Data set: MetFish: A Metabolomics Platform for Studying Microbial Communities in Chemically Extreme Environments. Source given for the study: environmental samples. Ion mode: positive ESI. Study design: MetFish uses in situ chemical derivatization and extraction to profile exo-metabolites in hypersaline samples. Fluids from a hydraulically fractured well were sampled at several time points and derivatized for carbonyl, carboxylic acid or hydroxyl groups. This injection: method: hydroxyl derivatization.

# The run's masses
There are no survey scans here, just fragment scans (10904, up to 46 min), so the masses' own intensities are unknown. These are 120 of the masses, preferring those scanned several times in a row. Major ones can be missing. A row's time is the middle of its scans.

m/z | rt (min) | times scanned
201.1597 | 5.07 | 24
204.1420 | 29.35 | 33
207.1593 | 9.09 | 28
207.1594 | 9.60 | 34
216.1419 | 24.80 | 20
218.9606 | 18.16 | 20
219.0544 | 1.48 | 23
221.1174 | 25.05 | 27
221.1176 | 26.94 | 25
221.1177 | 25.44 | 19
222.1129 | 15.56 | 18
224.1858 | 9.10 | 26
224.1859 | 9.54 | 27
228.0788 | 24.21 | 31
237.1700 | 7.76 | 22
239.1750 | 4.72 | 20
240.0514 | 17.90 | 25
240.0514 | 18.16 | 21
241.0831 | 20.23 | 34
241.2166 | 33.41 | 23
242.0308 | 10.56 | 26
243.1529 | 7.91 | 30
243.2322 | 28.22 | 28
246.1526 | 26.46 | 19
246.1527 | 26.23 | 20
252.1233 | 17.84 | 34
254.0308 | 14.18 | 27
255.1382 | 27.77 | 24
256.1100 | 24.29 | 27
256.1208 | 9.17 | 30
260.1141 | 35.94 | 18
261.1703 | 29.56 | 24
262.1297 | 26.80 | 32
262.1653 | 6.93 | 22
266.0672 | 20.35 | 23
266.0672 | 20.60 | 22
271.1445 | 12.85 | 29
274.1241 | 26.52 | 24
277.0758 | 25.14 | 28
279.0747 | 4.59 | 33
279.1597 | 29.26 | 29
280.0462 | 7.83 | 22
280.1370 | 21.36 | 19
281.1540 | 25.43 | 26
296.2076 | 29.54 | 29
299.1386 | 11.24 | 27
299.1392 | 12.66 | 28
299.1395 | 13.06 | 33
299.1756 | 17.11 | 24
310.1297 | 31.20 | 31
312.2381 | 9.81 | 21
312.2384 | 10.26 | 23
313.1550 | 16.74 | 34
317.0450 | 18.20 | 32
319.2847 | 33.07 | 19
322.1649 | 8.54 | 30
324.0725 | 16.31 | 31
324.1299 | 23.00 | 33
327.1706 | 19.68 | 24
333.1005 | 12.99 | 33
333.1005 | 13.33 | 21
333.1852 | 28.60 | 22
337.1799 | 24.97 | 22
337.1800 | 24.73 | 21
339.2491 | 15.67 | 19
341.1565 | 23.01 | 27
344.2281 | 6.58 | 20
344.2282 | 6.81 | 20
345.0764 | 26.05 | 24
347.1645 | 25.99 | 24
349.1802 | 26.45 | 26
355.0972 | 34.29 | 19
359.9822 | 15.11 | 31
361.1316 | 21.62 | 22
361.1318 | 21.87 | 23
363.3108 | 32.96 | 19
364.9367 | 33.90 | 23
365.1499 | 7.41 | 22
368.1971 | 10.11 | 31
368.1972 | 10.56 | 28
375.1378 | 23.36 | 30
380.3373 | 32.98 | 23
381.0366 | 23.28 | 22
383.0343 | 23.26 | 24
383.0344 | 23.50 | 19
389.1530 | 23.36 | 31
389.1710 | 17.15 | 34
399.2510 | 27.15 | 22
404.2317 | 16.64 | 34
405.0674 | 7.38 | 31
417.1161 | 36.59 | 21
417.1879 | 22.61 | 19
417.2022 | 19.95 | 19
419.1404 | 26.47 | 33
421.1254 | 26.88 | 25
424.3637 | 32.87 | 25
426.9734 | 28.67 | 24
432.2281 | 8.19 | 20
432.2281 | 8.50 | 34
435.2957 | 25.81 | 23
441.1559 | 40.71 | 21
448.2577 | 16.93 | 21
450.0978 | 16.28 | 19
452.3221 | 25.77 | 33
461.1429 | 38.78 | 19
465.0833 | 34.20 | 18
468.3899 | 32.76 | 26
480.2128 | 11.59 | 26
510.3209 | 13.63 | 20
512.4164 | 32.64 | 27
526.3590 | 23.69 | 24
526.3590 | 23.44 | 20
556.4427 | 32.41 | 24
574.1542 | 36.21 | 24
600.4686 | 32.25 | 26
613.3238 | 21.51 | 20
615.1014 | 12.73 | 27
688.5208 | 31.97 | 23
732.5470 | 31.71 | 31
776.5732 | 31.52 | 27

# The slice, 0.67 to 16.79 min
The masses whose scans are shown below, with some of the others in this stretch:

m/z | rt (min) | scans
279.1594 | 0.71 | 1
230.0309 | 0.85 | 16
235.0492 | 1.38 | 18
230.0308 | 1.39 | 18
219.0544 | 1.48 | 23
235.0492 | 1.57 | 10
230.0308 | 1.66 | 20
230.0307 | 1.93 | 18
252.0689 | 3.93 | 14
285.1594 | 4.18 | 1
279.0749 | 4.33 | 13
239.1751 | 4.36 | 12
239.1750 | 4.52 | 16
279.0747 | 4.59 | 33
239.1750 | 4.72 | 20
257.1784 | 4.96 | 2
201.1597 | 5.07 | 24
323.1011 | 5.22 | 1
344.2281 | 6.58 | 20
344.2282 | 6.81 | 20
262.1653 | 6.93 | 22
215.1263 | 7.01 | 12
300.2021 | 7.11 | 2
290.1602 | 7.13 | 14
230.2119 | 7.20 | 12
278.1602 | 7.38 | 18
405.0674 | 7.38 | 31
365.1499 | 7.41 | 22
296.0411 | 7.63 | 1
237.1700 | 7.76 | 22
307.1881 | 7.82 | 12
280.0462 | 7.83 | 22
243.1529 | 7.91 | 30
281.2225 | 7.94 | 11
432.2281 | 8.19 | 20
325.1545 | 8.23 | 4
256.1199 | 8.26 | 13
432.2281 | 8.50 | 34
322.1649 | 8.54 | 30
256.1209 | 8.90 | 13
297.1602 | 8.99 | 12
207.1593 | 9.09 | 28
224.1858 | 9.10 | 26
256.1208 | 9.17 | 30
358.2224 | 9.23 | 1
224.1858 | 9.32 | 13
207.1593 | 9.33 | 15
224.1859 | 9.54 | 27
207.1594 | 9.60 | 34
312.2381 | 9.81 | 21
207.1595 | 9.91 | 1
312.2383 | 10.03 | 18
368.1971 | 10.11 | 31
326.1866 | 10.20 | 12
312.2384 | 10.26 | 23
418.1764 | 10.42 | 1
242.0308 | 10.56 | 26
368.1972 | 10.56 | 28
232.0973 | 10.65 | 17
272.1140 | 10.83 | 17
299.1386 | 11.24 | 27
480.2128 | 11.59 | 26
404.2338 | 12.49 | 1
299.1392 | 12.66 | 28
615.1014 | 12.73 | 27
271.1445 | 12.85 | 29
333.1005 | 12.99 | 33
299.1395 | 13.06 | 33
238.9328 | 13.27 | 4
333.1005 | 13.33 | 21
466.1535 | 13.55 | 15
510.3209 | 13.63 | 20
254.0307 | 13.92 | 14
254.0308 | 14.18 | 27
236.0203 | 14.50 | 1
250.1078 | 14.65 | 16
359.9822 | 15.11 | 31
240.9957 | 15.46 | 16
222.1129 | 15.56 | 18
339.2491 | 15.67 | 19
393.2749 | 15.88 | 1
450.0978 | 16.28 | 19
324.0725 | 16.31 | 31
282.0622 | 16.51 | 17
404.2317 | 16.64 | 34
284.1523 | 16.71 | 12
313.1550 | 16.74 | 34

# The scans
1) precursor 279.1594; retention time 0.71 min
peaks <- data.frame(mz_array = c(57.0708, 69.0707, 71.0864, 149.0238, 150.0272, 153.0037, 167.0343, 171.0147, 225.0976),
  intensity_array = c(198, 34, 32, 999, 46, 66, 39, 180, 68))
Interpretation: C16H23O4+; most likely C16H22O4 as [M+H]+. No structure assigned. Estimated probability 0.97. Class: Benzene and substituted derivatives.
Fragment ions:
  m/z 57.0708 C4H9+
  m/z 149.0238 C8H5O3+

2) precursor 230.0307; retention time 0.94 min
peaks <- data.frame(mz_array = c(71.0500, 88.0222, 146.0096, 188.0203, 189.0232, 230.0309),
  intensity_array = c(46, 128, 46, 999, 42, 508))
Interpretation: Tentative composition C9H12NO2S2+. Estimated probability 0.53.
Chance of each structure for C9H11NO2S2 [M+H]+:
  CC(=O)C(C(C)=O)=C1SCC(=S)N1C (in silico): 0.13
  not listed: 0.87
Fragment ions:
  m/z 71.0500 C4H7O+
  m/z 88.0222 C3H6NS+
  m/z 146.0096 C5H8NS2+ loss of C4H4O2
  m/z 188.0203 C7H10NOS2+ loss of C2H2O
  m/z 230.0309 C9H12NO2S2+ (precursor)

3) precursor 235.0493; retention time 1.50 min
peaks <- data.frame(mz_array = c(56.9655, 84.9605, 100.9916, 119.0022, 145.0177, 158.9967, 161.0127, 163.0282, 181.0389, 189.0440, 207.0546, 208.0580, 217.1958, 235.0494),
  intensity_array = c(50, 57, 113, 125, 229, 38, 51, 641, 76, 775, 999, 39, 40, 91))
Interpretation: Reads as metal adduct ion. Estimated probability 0.90.

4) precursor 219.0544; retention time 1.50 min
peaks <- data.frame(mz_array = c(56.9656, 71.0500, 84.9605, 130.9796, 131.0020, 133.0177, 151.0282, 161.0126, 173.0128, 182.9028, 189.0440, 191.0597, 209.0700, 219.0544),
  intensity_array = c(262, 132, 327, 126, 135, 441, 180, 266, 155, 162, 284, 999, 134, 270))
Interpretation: Likely calcium adduct ion: CaC8H14NO2Na+. Estimated probability 0.62.

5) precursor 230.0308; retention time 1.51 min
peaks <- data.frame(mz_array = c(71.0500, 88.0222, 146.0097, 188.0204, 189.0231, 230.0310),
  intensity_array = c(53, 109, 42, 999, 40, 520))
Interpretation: Tentative composition C9H12NO2S2+. Estimated probability 0.53.
Fragment ions:
  m/z 71.0500 C4H7O+
  m/z 88.0222 C3H6NS+
  m/z 146.0097 C5H8NS2+ loss of C4H4O2
  m/z 188.0204 C7H10NOS2+ loss of C2H2O
  m/z 230.0310 C9H12NO2S2+ (precursor)

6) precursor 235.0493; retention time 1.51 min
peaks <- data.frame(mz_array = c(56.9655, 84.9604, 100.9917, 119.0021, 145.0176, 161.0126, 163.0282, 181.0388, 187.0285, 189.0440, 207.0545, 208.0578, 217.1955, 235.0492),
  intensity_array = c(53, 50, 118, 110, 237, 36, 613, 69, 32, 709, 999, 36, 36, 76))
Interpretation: Reads as metal adduct ion. Estimated probability 0.90.

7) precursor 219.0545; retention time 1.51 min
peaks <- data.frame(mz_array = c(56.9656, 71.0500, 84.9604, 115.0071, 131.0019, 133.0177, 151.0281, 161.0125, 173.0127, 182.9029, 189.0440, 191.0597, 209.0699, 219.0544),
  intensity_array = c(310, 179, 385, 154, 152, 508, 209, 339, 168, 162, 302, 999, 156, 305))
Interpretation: Likely calcium adduct ion: CaC8H14NO2Na+. Estimated probability 0.62.

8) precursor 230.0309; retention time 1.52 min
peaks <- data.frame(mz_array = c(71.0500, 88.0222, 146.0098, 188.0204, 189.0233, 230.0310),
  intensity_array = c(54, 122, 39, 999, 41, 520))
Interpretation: Tentative composition C9H12NO2S2+. Estimated probability 0.53.
Chance of each structure for C9H11NO2S2 [M+H]+:
  CC(=O)C(C(C)=O)=C1SCC(=S)N1C (in silico): 0.13
  not listed: 0.87
Fragment ions:
  m/z 71.0500 C4H7O+
  m/z 88.0222 C3H6NS+
  m/z 188.0204 C7H10NOS2+ loss of C2H2O
  m/z 230.0310 C9H12NO2S2+ (precursor)

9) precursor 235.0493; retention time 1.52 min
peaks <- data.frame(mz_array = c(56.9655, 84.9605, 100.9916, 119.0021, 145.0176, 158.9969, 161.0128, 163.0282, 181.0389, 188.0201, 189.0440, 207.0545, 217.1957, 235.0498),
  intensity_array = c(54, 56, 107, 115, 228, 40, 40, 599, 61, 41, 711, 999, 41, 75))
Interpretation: Reads as metal adduct ion. Estimated probability 0.90.

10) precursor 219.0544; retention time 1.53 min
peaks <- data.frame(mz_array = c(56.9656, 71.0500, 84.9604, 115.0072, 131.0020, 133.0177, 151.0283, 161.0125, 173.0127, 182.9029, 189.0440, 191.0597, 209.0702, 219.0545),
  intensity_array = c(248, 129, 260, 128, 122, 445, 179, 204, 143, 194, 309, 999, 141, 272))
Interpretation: Likely calcium adduct ion: CaC8H14NO2Na+. Estimated probability 0.62.

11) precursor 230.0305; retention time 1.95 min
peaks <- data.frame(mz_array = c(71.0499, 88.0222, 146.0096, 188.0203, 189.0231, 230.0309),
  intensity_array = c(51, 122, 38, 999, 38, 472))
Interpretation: Tentative composition C9H12NO2S2+. Estimated probability 0.53.
Fragment ions:
  m/z 71.0499 C4H7O+
  m/z 88.0222 C3H6NS+
  m/z 188.0203 C7H10NOS2+ loss of C2H2O
  m/z 230.0309 C9H12NO2S2+ (precursor)

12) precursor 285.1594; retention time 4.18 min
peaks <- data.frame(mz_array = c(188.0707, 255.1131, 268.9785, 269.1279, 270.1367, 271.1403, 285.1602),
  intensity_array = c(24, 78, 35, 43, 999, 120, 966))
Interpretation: Tentative composition C17H21N2O2+. This scan alone may not settle the call.

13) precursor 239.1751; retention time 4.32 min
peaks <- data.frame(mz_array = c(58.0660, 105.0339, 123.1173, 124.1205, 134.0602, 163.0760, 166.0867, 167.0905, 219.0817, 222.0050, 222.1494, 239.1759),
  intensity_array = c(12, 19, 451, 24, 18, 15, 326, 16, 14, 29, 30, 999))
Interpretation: [M+H]+ of C13H22N2O2; best candidate, uncertain: 1-(2,2,6,6-tetramethylpiperidin-4-yl)pyrrolidine-2,5-dione, CC1(C)CC(N2C(=O)CCC2=O)CC(C)(C)N1. Estimated probability 0.54.
Chance of each structure for C13H22N2O2 [M+H]+:
  1-(2,2,6,6-tetramethylpiperidin-4-yl)pyrrolidine-2,5-dione, CC1(C)CC(N2C(=O)CCC2=O)CC(C)(C)N1: 0.54
  not listed: 0.46
Fragment ions:
  m/z 105.0339 C7H5O+
  m/z 123.1173 C9H15+
  m/z 166.0867 C9H12NO2+ loss of C4H11N
  m/z 222.1494 C13H20NO2+ loss of NH3
  m/z 239.1759 C13H23N2O2+ (precursor)

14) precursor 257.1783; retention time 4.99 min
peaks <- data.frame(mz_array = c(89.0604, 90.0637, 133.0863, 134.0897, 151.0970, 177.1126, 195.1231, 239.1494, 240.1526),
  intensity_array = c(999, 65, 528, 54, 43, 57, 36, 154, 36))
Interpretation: [M+NH4]+ of C10H22O6; best candidate, uncertain: pentaethylene glycol, OCCOCCOCCOCCOCCO. What was isolated is the M+1 isotope of that ion. Estimated probability 0.56.

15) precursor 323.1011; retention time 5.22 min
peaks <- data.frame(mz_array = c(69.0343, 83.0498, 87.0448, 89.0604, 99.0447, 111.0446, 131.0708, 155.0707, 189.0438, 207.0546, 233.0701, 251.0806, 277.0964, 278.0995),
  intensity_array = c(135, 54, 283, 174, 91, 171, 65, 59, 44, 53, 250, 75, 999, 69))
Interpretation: Losses from the precursor: CH2O2 to 277.0964. Low-mass fragments fit 155.0707 C8H11O3+, 131.0708 C6H11O3+, 111.0446 C6H7O2+, 99.0447 C5H7O2+, 89.0604 C4H9O2+, 87.0448 C4H7O2+, 83.0498 C5H7O+, 69.0343 C4H5O+. Commonly read as 89.0604 (polyethylene glycol unit), though other structures fit. Formula candidates: C12H20ClN2O6+, score 0.12; C11H20N2O7P+, score 0.08.

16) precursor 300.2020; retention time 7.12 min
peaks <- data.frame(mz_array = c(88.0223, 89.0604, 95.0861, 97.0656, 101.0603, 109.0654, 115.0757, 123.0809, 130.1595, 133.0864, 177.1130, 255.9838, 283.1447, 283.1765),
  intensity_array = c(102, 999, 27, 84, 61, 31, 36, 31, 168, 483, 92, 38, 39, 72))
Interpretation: [M+NH4]+ of C12H26O7, probably Hexaethylene glycol, OCCOCCOCCOCCOCCOCCO. Estimated probability 0.87. Class: Organooxygen compounds.
Chance of each structure for C12H26O7 [M+NH4]+:
  Hexaethylene glycol, OCCOCCOCCOCCOCCOCCO: 0.87
  not listed: 0.13
Fragment ions:
  m/z 89.0604 C4H9O2+ from *CCOCCO
  m/z 97.0656 C6H9O+
  m/z 101.0603 C5H9O2+
  m/z 133.0864 C6H13O3+ from *CCOCCOCCO
  m/z 283.1765 C12H27O7+ loss of NH3

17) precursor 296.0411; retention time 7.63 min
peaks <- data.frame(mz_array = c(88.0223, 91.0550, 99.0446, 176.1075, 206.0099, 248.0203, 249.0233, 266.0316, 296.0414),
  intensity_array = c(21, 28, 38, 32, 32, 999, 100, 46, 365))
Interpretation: Formula candidates: C12H10NO8+, score 0.28.

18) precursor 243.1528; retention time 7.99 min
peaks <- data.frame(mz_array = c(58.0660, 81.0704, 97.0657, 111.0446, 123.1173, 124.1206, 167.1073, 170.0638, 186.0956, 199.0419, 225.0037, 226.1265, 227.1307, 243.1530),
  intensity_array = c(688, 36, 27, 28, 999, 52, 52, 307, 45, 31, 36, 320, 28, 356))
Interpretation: C12H23N2OS+; most likely C12H22N2OS as [M+H]+. No structure assigned. Estimated probability 0.88.
Fragment ions:
  m/z 58.0660 C3H8N+
  m/z 123.1173 C9H15+
  m/z 170.0638 C8H12NOS+ loss of C4H11N
  m/z 186.0956 C9H16NOS+ loss of C3H7N
  m/z 226.1265 C12H20NOS+ loss of NH3
  m/z 243.1530 C12H23N2OS+ (precursor)

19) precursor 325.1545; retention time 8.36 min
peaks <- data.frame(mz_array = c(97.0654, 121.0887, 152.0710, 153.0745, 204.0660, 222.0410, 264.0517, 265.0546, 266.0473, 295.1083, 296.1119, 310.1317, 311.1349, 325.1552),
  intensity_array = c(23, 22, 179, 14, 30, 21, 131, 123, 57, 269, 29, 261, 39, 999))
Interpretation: Low-mass fragments fit 152.0710 C8H10NO2+, 97.0654 C6H9O+.

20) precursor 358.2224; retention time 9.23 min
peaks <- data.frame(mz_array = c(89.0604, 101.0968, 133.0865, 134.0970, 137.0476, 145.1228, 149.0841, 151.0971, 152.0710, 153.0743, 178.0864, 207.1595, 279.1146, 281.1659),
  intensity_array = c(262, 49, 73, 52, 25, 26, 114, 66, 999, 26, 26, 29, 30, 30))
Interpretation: Formula candidates: C18H32NO6+, score 0.80. Under C18H32NO6+: peaks explained: 152.0710 C8H10NO2+, 151.0971 C6H15O4+, 134.0970 C9H12N+, 133.0865 C6H13O3+, 101.0968 C6H13O+, 89.0604 C4H9O2+.

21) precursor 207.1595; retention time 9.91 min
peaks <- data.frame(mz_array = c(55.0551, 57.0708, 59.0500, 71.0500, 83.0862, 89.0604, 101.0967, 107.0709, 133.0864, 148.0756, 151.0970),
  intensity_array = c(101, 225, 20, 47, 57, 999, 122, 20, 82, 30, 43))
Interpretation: Tentatively Triethylene glycol monobutyl ether, CCCCOCCOCCOCCO or a related isomer (C10H22O4, [M+H]+). Estimated probability 0.69.
Chance of each structure for C10H22O4 [M+H]+:
  Triethylene glycol monobutyl ether, CCCCOCCOCCOCCO: 0.43
  not listed: 0.57
Fragment ions:
  m/z 55.0551 C4H7+
  m/z 57.0708 C4H9+
  m/z 71.0500 C4H7O+
  m/z 83.0862 C6H11+
  m/z 89.0604 C4H9O2+
  m/z 101.0967 C6H13O+
  m/z 133.0864 C6H13O3+ loss of C4H10O
  m/z 151.0970 C6H15O4+ loss of C4H8

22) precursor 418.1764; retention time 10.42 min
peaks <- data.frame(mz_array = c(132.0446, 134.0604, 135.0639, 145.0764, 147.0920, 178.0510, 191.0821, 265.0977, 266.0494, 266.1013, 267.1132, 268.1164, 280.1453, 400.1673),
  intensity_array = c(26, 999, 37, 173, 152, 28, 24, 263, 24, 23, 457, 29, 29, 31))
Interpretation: C24H24N3O4+; most likely C24H23N3O4 as [M+H]+. No structure assigned. Estimated probability 0.84.
Fragment ions:
  m/z 134.0604 C8H8NO+
  m/z 145.0764 C9H9N2+
  m/z 147.0920 C9H11N2+
  m/z 265.0977 C16H13N2O2+

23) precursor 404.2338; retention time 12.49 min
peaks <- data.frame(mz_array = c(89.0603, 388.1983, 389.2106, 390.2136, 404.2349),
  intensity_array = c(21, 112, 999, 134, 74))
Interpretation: Tentative composition C25H30N3O2+.

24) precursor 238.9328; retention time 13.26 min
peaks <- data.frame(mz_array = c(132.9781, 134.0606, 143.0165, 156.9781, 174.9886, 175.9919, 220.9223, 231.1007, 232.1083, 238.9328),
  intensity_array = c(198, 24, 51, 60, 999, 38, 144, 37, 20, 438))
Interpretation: Reads as inorganic or metal-containing ion. Estimated probability 0.80.

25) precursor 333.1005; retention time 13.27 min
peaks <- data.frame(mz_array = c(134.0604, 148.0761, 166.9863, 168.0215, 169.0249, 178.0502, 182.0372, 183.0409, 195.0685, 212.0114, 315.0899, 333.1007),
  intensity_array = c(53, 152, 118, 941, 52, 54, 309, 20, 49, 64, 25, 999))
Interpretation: Formula candidates: C16H18N2O4P+, score 0.85. Top candidate: [M+H]+ of C16H17N2O4P. Under C16H18N2O4P+: assigned ions: 212.0114 C8H7NO4P+, 148.0761 C9H10NO+, 134.0604 C8H8NO+.

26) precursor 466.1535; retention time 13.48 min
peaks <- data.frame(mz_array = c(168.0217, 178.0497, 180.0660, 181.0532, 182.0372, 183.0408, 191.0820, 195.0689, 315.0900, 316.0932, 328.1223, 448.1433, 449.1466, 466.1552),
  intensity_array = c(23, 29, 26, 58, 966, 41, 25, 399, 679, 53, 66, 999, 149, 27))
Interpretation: C25H25ClN3O4+; most likely C25H24ClN3O4 as [M+H]+. No structure assigned. Estimated probability 0.81. Class: Benzene and substituted derivatives.
Fragment ions:
  m/z 181.0532 C9H10ClN2+
  m/z 182.0372 C9H9ClNO+
  m/z 195.0689 C10H12ClN2+
  m/z 315.0900 C20H13NO3+•
  m/z 328.1223 C18H19ClN3O+
  m/z 448.1433 C25H23ClN3O3+ loss of H2O
  m/z 466.1552 C25H25ClN3O4+ (precursor)

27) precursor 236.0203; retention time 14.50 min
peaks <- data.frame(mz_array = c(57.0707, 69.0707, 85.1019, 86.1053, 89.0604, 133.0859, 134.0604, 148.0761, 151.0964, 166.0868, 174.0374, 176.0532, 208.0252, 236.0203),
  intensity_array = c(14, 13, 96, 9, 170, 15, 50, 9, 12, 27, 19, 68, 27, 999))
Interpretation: Composition C11H10NOS2+; not identified further. Another ion of the same compound would help confirm this.

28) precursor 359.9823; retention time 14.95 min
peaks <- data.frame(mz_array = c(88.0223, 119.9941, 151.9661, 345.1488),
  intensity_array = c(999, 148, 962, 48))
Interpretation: Formula candidates: C7H15KNO9S2+, score 0.21.

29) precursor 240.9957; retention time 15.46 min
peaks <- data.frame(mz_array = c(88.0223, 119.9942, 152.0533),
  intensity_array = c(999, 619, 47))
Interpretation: Formula candidates: C5H9N2O5S2+, score 0.10.

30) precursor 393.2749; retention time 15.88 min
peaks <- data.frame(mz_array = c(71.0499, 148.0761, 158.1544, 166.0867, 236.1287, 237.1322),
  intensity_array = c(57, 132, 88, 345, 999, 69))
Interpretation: Formula candidates: C22H37N2O4+, score 0.88. Top candidate: [M+H]+ of C22H36N2O4. Under C22H37N2O4+: fragments: 236.1287 C13H18NO3+, 166.0867 C9H12NO2+, 158.1544 C9H20NO+, 148.0761 C9H10NO+, 71.0499 C4H7O+.

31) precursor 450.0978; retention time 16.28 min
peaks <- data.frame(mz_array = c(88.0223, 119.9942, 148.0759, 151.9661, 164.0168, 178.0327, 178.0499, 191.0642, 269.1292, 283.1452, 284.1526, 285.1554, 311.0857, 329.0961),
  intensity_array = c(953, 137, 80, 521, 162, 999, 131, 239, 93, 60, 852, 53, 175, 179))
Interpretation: Tentative composition C20H24N3O3S3+. Estimated probability 0.63.
Fragment ions:
  m/z 88.0223 C3H6NS+
  m/z 119.9942 C3H6NS2+
  m/z 148.0759 C9H10NO+
  m/z 164.0168 C8H6NOS+
  m/z 178.0327 C9H8NOS+
  m/z 178.0499 C9H8NO3+
  m/z 191.0642 C10H11N2S+
  m/z 311.0857 C17H15N2O2S+

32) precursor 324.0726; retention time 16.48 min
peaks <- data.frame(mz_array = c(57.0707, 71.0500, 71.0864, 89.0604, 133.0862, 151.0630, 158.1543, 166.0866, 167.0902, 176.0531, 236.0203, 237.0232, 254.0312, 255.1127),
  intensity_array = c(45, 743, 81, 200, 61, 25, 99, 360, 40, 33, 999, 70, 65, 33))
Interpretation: Low-mass fragments fit 89.0604 C4H9O2+, 71.0864 C5H11+, 71.0500 C4H7O+. Commonly read as 89.0604 (polyethylene glycol unit), though other structures fit.

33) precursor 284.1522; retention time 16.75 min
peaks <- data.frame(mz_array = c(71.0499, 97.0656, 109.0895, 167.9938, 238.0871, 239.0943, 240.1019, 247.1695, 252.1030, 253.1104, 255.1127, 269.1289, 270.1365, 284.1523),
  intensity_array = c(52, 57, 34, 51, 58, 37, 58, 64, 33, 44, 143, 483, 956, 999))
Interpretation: Low-mass fragments fit 97.0656 C6H9O+, 71.0499 C4H7O+.

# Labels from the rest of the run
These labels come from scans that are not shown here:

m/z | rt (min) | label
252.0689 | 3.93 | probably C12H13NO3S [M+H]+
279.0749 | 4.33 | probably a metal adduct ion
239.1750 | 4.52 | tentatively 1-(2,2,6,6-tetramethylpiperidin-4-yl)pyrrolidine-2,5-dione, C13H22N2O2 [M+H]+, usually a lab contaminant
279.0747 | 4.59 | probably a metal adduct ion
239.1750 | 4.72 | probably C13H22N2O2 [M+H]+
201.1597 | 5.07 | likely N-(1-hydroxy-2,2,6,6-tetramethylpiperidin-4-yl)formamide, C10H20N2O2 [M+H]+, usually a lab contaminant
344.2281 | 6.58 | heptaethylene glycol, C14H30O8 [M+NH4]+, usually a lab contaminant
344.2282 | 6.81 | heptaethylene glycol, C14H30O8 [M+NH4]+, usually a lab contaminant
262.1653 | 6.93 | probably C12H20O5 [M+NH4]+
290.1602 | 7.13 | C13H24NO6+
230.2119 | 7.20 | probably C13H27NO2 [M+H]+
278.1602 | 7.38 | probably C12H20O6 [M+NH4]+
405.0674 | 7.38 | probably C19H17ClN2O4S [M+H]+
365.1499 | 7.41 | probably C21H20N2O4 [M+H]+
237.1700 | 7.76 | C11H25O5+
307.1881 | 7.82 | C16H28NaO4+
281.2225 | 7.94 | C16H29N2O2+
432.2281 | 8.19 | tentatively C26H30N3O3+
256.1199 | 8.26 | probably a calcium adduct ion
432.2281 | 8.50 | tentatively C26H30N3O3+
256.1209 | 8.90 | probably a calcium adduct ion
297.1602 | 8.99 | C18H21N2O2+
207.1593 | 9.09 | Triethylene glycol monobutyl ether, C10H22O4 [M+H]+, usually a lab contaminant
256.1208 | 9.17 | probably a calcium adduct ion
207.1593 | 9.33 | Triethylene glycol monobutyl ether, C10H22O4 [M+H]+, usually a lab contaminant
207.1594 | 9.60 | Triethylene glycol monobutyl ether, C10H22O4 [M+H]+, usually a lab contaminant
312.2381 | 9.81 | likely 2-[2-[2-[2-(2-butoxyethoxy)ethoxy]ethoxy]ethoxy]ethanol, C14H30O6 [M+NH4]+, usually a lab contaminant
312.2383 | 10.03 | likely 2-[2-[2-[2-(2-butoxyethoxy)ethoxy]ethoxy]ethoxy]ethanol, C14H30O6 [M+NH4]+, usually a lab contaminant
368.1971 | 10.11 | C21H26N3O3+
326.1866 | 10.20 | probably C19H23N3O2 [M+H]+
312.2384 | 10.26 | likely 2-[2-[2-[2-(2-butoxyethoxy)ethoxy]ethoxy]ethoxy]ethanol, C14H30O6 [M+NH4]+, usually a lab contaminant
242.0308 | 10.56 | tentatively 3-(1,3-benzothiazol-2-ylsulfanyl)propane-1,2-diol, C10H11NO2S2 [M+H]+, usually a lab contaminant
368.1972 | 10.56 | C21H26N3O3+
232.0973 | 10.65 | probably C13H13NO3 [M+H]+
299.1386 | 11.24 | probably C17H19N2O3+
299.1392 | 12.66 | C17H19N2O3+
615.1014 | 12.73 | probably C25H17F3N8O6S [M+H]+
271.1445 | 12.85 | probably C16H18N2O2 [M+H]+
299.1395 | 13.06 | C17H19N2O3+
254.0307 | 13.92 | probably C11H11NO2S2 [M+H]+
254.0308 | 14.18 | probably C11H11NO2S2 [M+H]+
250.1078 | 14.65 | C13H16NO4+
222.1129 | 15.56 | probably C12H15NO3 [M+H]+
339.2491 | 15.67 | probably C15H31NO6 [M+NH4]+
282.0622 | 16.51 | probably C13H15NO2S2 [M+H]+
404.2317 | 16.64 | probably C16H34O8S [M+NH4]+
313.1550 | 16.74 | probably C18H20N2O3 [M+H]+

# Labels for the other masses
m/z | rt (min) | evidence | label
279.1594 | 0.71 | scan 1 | probably C16H22O4 [M+H]+
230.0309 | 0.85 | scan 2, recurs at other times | tentatively C9H12NO2S2+ (perhaps background, or a peak's tail)
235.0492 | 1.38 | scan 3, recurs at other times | probably a metal adduct ion (perhaps background, or a peak's tail)
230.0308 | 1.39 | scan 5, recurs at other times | tentatively C9H12NO2S2+ (perhaps background, or a peak's tail)
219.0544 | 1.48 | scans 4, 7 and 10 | probably a calcium adduct ion
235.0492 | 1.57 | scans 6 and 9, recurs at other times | probably a metal adduct ion (perhaps background, or a peak's tail)
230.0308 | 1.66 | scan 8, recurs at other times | tentatively C9H12NO2S2+ (perhaps background, or a peak's tail)
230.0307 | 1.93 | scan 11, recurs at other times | tentatively C9H12NO2S2+ (perhaps background, or a peak's tail)
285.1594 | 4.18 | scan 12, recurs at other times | tentatively C17H21N2O2+ (perhaps background, or a peak's tail)
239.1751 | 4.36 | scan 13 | tentatively 1-(2,2,6,6-tetramethylpiperidin-4-yl)pyrrolidine-2,5-dione, C13H22N2O2 [M+H]+, usually a lab contaminant
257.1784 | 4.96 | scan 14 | perhaps an isotope peak of C10H26NO6+
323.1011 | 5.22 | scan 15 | not assigned
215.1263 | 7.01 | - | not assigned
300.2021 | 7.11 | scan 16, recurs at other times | likely Hexaethylene glycol, C12H26O7 [M+NH4]+, usually a lab contaminant (perhaps background, or a peak's tail)
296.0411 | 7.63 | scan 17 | not assigned
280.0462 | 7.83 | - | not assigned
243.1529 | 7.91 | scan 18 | probably C12H22N2OS [M+H]+
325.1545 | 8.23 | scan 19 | not assigned
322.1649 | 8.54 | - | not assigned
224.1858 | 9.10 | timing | probably [M+NH4]+ of the molecule that gives 207.1593 (Triethylene glycol monobutyl ether), usually a lab contaminant
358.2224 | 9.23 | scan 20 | not assigned
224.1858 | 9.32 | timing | probably [M+NH4]+ of the molecule that gives 207.1593 (Triethylene glycol monobutyl ether), usually a lab contaminant
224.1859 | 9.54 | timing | probably [M+NH4]+ of the molecule that gives 207.1594 (Triethylene glycol monobutyl ether), usually a lab contaminant
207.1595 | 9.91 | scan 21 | tentatively Triethylene glycol monobutyl ether or an isomer, C10H22O4 [M+H]+, usually a lab contaminant
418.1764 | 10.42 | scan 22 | probably C24H23N3O4 [M+H]+
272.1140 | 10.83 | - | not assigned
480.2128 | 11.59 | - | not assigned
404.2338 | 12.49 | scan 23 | tentatively C25H30N3O2+
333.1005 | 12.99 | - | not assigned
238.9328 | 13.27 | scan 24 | probably an inorganic or metal-containing ion
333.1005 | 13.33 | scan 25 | not assigned
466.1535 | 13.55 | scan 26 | probably C25H24ClN3O4 [M+H]+
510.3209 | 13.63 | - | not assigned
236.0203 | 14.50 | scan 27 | probably C11H10NOS2+
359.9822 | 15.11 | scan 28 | not assigned
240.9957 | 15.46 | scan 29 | not assigned
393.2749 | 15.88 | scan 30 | not assigned
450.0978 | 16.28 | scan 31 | tentatively C20H24N3O3S3+
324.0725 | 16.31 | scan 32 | not assigned
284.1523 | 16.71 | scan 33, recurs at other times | not assigned (perhaps background, or a peak's tail)

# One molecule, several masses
- At 9.09 min, 2 masses probably come from one molecule, Triethylene glycol monobutyl ether (C10H22O4), usually a lab contaminant: 207.1593 [M+H]+ and 224.1858 [M+NH4]+.
- At 9.33 min, 2 masses probably come from one molecule, Triethylene glycol monobutyl ether (C10H22O4), usually a lab contaminant: 207.1593 [M+H]+ and 224.1858 [M+NH4]+.
- At 9.60 min, 2 masses probably come from one molecule, Triethylene glycol monobutyl ether (C10H22O4), usually a lab contaminant: 207.1594 [M+H]+ and 224.1859 [M+NH4]+.